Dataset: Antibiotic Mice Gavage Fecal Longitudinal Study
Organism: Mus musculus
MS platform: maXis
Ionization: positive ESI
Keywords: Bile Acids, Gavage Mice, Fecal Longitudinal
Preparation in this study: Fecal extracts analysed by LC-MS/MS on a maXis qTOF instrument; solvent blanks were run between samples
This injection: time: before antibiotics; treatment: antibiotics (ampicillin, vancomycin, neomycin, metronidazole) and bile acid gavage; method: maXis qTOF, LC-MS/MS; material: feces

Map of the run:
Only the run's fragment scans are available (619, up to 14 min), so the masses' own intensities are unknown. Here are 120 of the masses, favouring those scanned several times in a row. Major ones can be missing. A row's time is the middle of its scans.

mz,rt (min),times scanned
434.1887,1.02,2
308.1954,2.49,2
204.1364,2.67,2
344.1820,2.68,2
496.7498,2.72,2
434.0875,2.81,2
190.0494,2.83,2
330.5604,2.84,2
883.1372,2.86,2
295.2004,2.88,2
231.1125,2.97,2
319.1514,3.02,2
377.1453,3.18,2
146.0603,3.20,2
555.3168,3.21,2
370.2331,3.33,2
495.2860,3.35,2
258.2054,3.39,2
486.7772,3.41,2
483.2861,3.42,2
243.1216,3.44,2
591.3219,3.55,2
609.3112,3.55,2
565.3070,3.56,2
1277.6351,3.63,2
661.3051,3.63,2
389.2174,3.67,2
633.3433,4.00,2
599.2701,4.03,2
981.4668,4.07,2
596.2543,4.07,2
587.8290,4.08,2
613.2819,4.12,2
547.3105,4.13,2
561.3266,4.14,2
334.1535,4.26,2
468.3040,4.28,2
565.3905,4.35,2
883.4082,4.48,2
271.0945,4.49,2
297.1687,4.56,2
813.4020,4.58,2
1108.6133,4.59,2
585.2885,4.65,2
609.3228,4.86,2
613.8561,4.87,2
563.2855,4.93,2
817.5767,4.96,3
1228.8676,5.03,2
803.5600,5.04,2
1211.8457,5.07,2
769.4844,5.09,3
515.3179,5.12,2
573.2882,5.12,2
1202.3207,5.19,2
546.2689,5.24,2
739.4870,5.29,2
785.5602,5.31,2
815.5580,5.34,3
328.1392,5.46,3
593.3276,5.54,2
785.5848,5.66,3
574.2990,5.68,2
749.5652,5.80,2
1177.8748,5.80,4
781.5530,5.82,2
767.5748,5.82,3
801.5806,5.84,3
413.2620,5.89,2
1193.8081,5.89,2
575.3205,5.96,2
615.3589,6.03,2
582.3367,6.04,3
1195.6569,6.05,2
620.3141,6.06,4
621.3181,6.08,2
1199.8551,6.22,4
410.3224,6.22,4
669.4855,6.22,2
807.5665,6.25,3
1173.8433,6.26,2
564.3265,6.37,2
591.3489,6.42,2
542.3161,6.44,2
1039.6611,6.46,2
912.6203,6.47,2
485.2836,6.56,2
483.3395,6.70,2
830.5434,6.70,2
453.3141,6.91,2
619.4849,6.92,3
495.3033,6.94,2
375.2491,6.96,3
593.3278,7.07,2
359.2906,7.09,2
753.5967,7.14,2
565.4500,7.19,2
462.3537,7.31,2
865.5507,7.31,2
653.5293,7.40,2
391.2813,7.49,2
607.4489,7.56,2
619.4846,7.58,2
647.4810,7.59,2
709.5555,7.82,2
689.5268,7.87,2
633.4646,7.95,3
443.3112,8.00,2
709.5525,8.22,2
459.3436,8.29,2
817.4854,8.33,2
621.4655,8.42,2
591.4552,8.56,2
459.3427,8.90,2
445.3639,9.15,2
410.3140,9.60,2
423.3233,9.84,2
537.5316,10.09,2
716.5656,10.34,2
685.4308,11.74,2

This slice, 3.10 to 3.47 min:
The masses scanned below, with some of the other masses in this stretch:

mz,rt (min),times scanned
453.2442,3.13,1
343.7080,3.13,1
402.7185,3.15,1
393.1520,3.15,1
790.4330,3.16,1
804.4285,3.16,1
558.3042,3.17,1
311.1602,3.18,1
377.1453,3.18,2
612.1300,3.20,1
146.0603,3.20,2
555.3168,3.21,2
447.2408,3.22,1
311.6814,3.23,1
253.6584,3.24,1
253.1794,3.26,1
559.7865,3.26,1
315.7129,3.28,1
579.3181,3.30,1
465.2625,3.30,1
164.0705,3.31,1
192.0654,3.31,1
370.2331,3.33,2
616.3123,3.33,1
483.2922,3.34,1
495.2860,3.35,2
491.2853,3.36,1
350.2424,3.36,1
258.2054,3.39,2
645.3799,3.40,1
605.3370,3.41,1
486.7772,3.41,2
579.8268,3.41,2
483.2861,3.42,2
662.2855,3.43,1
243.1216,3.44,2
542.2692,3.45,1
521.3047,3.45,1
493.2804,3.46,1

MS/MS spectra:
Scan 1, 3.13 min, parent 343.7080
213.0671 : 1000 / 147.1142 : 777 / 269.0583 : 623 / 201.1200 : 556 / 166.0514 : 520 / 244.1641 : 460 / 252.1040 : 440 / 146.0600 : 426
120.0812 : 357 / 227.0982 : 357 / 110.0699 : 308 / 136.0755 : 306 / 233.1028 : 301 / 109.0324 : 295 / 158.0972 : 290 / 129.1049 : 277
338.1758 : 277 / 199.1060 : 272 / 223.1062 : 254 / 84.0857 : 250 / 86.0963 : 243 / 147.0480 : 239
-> Small ions: 120.0812 C8H10N+, 86.0963 C5H12N+. Commonly read as 120.0812 (phenylalanine immonium), 86.0963 (leucine or isoleucine immonium), though other structures fit.

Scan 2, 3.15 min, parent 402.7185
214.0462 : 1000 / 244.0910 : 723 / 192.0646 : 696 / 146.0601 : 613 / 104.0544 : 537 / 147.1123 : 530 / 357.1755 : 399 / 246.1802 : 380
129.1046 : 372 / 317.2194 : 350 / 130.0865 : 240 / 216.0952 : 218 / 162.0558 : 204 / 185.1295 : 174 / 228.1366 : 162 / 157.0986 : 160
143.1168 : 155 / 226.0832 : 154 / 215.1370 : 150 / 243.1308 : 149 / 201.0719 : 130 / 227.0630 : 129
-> Small ions: 147.1123 C6H15N2O2+, 130.0865 C6H12NO2+.

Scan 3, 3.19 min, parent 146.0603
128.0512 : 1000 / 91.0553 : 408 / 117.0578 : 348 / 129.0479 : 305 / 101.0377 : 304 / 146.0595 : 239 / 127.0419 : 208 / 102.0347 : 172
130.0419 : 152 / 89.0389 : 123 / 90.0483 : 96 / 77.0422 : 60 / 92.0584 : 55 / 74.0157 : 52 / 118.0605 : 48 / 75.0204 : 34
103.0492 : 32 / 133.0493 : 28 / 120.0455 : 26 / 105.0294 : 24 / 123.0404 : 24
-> Composition C9H8NO+; not identified further. May be an in-source fragment.

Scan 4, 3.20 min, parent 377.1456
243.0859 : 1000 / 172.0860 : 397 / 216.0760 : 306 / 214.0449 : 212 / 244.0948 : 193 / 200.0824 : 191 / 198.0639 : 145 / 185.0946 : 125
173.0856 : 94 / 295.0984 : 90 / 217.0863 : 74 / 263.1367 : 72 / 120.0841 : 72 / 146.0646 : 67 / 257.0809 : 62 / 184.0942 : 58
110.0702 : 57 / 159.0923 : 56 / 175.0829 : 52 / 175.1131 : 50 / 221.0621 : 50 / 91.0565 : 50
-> Tentatively Riboflavin, Cc1cc2nc3c(=O)[nH]c(=O)nc-3n(CC(O)C(O)C(O)CO)c2cc1C (C17H20N4O6, [M+H]+). Estimated probability 0.66. Likely class: Pteridines and derivatives.
Annotated peaks: 110.0702 = C5H8N3+; 159.0923 = C10H11N2+; 172.0860 = C10H10N3+; 175.0829 = C5H11N4O3+; 185.0946 = C11H11N3+•; 198.0639 = C8H10N2O4+•; 200.0824 = C11H10N3O+ (loss of C6H11NO5); 214.0449 = C7H8N3O5+ (loss of C10H13NO); 216.0760 = C11H10N3O2+ (loss of C6H11NO4); 217.0863 = C13H13O3+ (loss of C4H8N4O3)
Structure candidates for C17H20N4O6 [M+H]+, most likely first: 66% Riboflavin, Cc1cc2nc3c(=O)[nH]c(=O)nc-3n(CC(O)C(O)C(O)CO)c2cc1C; 8% Cc1cc2nc3[nH]c(=O)n(CC(O)C(O)C(O)CO)c(=O)c3nc2cc1C; 7% Cc1cc2nc(-c3nnco3)c(=O)n(CC(O)C(O)C(O)CO)c2cc1C; 3% Cc1cc2nc3c(=O)[nH]c(=O)[nH]c3nc2cc1CCC(O)C(O)C(O)CO; 16% none of these

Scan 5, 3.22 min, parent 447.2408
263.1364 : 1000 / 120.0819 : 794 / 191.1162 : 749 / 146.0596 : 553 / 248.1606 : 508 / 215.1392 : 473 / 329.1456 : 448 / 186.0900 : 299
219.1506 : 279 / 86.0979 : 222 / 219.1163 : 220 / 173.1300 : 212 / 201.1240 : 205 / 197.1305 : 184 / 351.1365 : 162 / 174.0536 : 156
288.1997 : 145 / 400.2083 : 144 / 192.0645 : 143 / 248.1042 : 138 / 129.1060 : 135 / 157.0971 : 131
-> No confident match or formula.

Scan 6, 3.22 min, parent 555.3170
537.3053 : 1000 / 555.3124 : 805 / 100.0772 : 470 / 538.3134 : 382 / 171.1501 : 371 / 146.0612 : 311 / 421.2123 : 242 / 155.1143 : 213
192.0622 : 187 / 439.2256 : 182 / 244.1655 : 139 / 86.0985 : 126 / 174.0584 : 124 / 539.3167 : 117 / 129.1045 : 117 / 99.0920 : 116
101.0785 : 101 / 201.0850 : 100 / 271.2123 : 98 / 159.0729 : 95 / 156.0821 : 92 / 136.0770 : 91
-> Neutral losses: H2O to 537.3053. Small ions: 99.0920 C5H11N2+.

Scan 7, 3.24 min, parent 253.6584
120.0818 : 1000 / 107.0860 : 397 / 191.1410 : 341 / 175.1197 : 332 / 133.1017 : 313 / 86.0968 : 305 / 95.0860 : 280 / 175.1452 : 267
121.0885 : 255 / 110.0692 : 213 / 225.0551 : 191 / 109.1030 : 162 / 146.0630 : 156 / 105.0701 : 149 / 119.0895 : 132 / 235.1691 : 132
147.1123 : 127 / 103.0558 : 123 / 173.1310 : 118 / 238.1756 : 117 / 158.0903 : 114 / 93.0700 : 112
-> Unassigned.

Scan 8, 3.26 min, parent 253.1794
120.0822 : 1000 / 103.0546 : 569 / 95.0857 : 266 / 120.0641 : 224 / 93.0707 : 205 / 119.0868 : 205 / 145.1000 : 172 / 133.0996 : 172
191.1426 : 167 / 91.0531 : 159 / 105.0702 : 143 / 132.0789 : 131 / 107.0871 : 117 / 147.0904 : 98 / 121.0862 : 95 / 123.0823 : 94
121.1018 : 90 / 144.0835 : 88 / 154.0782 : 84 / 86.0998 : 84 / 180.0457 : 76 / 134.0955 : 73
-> Small ions: 121.1018 C9H13+, 105.0702 C8H9+, 95.0857 C7H11+, 93.0707 C7H9+.

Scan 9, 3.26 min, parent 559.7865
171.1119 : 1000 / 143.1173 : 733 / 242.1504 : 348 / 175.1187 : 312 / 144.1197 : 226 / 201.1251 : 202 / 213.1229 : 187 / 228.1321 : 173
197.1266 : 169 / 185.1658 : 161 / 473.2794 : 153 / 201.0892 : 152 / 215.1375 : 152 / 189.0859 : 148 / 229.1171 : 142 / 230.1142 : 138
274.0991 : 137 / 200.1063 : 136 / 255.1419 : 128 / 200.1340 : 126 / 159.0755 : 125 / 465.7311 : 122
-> Small ions: 159.0755 C6H11N2O3+.

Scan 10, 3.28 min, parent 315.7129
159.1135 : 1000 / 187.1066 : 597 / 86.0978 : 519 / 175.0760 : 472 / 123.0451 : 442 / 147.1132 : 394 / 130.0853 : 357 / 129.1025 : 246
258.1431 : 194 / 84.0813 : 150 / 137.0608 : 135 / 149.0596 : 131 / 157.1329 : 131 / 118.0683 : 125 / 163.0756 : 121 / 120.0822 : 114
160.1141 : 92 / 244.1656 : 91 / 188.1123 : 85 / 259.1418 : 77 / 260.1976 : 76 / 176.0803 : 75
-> Small ions: 84.0813 C5H10N+.

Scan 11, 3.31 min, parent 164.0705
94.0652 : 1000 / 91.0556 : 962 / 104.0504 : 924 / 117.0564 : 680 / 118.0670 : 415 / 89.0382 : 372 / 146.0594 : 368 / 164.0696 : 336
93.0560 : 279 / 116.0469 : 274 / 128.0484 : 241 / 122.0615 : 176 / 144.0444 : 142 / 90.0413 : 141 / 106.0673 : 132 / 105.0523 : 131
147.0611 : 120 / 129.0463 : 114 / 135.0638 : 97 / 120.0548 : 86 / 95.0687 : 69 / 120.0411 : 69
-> Composition C9H10NO2+; not identified further. Another ion of the same compound would help confirm this.

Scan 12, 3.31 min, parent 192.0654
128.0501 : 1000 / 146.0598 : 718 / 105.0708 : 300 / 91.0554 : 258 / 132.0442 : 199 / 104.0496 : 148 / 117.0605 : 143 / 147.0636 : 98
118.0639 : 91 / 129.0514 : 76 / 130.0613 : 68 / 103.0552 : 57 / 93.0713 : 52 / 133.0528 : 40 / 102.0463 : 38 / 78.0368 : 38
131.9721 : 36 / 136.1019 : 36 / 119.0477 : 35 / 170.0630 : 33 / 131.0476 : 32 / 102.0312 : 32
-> Composition C10H10NO3+; not identified further. Another ion of the same compound would help confirm this. Estimated probability 0.95.
Annotated peaks: 104.0496 = C7H6N+ (loss of C3H4O3); 128.0501 = C9H6N+ (loss of CH2O2 + H2O); 132.0442 = C8H6NO+ (loss of C2H4O2); 146.0598 = C9H8NO+ (loss of CH2O2)

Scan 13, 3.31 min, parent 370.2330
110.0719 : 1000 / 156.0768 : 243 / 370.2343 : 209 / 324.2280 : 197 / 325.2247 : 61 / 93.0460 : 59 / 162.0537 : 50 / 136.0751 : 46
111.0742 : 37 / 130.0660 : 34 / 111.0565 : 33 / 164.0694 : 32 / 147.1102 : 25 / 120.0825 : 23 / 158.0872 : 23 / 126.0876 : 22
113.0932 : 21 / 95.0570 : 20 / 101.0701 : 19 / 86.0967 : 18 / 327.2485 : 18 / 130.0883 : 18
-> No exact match. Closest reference: His-C8:0, CCCCCCCC(=O)NC(Cc1ncc[nH]1)C(=O)O ([M+H]+ 282.1812), shifted by +88.0524 (+C4H8O2). So [M+H]+ of C18H31N3O5. Treat the relationship as a lead only.
Annotated peaks: 110.0719 = C5H8N3+; 156.0768 = C6H10N3O2+; 324.2280 = C17H30N3O3+ (loss of CH2O2); 370.2343 = precursor

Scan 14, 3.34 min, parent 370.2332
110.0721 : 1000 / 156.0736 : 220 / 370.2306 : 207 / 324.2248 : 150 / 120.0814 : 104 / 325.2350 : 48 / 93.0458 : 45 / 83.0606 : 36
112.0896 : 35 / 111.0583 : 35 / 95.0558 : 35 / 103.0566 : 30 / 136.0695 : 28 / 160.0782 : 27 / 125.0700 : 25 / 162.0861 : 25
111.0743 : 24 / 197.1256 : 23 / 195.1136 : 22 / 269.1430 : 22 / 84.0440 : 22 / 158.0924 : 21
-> Ion formula probably C18H32N3O5+. A better scan would help confirm this. Estimated probability 0.81.
Annotated peaks: 120.0814 = C8H10N+; 370.2306 = precursor

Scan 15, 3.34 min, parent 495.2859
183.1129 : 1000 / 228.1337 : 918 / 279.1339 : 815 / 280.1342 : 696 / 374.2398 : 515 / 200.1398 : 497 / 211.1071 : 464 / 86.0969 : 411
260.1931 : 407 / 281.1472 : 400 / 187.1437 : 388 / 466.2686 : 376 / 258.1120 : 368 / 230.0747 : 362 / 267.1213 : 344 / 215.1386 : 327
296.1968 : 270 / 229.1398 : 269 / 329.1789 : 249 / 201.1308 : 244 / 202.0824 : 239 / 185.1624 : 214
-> Small ions: 86.0969 C5H12N+. Commonly read as 86.0969 (leucine or isoleucine immonium), though other structures fit.

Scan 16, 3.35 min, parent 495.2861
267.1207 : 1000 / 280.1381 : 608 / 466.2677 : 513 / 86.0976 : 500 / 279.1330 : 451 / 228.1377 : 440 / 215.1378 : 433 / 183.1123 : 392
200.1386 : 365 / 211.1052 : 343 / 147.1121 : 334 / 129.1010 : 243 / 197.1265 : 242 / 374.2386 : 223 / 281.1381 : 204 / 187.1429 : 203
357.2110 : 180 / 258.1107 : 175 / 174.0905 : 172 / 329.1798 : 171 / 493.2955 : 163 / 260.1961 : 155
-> Small ions: 147.1121 C6H15N2O2+.

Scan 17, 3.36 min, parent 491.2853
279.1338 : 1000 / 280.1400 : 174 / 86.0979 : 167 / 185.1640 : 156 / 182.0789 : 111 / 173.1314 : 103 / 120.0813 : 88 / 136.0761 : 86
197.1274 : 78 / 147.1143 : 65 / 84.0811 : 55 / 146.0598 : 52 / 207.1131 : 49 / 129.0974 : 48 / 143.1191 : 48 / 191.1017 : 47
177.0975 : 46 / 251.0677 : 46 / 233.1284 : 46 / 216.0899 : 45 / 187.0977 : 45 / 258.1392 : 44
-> C25H39N4O6+; most likely C25H38N4O6 as [M+H]+. No structure assigned. A better scan would help confirm this. Estimated probability 0.82.
Annotated peaks: 84.0811 = C5H10N+; 120.0813 = C8H10N+; 136.0761 = C8H10NO+; 146.0598 = C9H8NO+; 173.1314 = C13H17+; 177.0975 = C5H13N4O3+; 185.1640 = C10H21N2O+; 187.0977 = C10H11N4+; 191.1017 = C7H15N2O4+; 197.1274 = C10H17N2O2+; 207.1131 = C11H15N2O2+; 233.1284 = C13H17N2O2+; 279.1338 = C14H19N2O4+
Structure candidates for C25H38N4O6 [M+H]+, most likely first: 4% CCC(C)C(NC(=O)C(N)C(C)C)C(=O)N1CCCC1C(=O)NC(Cc1ccc(O)cc1)C(=O)O (in silico); 3% CC(C)CC(N)C(=O)NC(C(=O)N1CCCC1C(=O)NC(Cc1ccc(O)cc1)C(=O)O)C(C)C (in silico); 3% CCC(C)C(N)C(=O)NC(C(=O)N1CCCC1C(=O)NC(Cc1ccc(O)cc1)C(=O)O)C(C)C (in silico); 90% none of these

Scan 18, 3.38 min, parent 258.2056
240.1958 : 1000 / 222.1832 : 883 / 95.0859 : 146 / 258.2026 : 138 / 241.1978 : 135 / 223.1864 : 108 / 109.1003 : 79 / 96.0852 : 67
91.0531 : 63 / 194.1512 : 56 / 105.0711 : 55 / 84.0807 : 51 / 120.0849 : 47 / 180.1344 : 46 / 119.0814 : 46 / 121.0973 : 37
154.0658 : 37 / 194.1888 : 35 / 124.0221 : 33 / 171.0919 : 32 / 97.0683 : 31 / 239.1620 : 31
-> Composition C14H28NO3+; not identified further. Estimated probability 0.99.
Annotated peaks: 84.0807 = C5H10N+ (loss of C9H18O3); 91.0531 = C7H7+; 95.0859 = C7H11+ (loss of C7H17NO3); 109.1003 = C8H13+ (loss of C6H15NO3); 240.1958 = C14H26NO2+ (loss of H2O)

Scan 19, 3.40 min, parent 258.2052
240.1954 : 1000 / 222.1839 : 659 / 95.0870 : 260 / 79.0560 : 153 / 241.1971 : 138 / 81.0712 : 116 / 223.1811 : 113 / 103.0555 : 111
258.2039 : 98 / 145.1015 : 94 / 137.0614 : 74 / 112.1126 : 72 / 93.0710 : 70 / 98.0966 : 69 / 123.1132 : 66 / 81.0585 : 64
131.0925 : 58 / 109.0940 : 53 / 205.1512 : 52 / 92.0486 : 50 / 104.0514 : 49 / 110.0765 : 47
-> Ion formula probably C14H28NO3+. Estimated probability 0.87.
Annotated peaks: 92.0486 = C6H6N+; 98.0966 = C6H12N+ (loss of C8H16O3); 112.1126 = C7H14N+ (loss of C7H14O3); 145.1015 = C11H13+; 222.1839 = C14H24NO+ (loss of 2 H2O); 240.1954 = C14H26NO2+ (loss of H2O); 258.2039 = precursor

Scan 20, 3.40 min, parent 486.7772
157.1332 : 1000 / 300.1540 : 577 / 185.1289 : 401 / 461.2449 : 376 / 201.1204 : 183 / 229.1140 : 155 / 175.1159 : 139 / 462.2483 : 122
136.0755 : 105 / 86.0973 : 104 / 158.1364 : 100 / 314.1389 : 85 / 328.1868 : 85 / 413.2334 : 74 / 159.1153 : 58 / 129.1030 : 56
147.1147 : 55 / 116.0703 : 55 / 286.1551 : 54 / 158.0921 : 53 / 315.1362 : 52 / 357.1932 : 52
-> Small ions: 129.1030 C6H13N2O+, 116.0703 C5H10NO2+.

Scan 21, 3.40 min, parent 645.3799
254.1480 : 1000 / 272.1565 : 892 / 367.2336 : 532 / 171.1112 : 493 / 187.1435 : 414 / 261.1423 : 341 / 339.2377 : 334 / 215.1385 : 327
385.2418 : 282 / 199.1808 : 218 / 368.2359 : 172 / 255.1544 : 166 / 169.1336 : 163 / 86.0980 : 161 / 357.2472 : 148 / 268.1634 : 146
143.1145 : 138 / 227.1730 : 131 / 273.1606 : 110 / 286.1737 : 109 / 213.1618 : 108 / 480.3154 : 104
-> C29H53N6O10+; most likely C29H52N6O10 as [M+H]+. No structure assigned. Estimated probability 0.97.
Annotated peaks: 169.1336 = C9H17N2O+; 187.1435 = C9H19N2O2+; 199.1808 = C11H23N2O+; 215.1385 = C10H19N2O3+; 272.1565 = C7H22N5O6+; 286.1737 = C11H22N6O3+•

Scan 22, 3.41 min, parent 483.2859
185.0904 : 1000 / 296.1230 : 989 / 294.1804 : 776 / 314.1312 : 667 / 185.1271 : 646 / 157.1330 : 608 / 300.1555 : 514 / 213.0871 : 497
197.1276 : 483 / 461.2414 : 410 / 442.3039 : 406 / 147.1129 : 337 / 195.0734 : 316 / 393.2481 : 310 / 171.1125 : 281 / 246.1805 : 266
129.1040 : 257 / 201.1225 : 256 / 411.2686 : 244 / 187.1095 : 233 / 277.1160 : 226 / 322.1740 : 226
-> Not annotated.

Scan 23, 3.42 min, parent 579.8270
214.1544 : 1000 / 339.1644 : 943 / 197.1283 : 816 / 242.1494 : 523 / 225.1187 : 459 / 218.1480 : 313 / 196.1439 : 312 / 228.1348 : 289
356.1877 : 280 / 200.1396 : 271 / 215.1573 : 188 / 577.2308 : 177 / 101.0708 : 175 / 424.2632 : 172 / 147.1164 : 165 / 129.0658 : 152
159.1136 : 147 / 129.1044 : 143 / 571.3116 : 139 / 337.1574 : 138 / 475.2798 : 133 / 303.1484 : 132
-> Small ions: 147.1164 C11H15+, 101.0708 C4H9N2O+.

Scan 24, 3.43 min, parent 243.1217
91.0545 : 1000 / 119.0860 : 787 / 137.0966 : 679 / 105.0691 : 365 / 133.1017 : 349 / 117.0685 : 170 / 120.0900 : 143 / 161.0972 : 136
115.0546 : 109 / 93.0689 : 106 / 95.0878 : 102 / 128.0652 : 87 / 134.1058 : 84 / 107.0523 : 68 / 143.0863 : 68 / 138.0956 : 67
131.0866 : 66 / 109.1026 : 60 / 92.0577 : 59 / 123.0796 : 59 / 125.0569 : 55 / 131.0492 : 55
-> Ion formula probably C12H19O5+. Estimated probability 0.74.
Annotated peaks: 91.0545 = C7H7+ (loss of C5H12O5); 93.0689 = C7H9+ (loss of C5H10O5); 105.0691 = C8H9+ (loss of C4H10O5); 115.0546 = C9H7+; 119.0860 = C9H11+ (loss of C3H8O5); 123.0796 = C8H11O+ (loss of C4H8O4); 131.0492 = C9H7O+; 133.1017 = C10H13+ (loss of C2H6O5); 137.0966 = C9H13O+ (loss of C3H6O4); 143.0863 = C11H11+

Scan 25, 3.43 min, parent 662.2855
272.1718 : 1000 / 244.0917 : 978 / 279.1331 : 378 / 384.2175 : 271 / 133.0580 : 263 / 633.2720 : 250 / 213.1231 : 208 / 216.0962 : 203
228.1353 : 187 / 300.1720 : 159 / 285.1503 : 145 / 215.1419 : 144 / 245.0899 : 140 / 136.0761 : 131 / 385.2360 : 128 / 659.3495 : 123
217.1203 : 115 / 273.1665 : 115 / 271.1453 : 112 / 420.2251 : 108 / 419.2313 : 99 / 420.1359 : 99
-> Small ions: 136.0761 C8H10NO+.

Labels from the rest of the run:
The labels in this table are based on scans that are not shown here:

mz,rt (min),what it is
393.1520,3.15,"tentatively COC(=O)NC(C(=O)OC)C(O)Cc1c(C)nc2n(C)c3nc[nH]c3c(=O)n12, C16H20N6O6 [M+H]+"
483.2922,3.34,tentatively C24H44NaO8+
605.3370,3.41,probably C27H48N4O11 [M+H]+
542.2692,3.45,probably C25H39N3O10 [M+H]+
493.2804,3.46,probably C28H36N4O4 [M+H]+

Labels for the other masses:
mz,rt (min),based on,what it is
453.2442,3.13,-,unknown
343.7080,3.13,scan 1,unknown
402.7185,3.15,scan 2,unknown
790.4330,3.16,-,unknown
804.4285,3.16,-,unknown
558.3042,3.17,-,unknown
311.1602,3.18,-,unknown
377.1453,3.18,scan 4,"tentatively Riboflavin, C17H20N4O6 [M+H]+"
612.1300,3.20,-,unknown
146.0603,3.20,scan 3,probably C9H8NO+
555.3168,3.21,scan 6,unknown
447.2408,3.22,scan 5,unknown
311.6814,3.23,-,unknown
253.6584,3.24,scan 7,unknown
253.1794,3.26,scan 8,unknown
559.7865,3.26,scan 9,unknown
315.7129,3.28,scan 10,unknown
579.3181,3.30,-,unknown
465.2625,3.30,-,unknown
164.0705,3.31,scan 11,probably C9H10NO2+
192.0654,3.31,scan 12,probably C10H10NO3+
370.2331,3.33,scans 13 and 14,probably C18H31N3O5 [M+H]+
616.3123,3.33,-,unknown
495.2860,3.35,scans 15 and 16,unknown
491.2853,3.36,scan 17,probably C25H38N4O6 [M+H]+
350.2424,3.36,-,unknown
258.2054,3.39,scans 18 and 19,C14H28NO3+
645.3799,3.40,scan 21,probably C29H52N6O10 [M+H]+
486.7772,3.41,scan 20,unknown
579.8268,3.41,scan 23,unknown
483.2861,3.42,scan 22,unknown
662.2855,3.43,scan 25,unknown
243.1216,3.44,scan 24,tentatively C12H19O5+
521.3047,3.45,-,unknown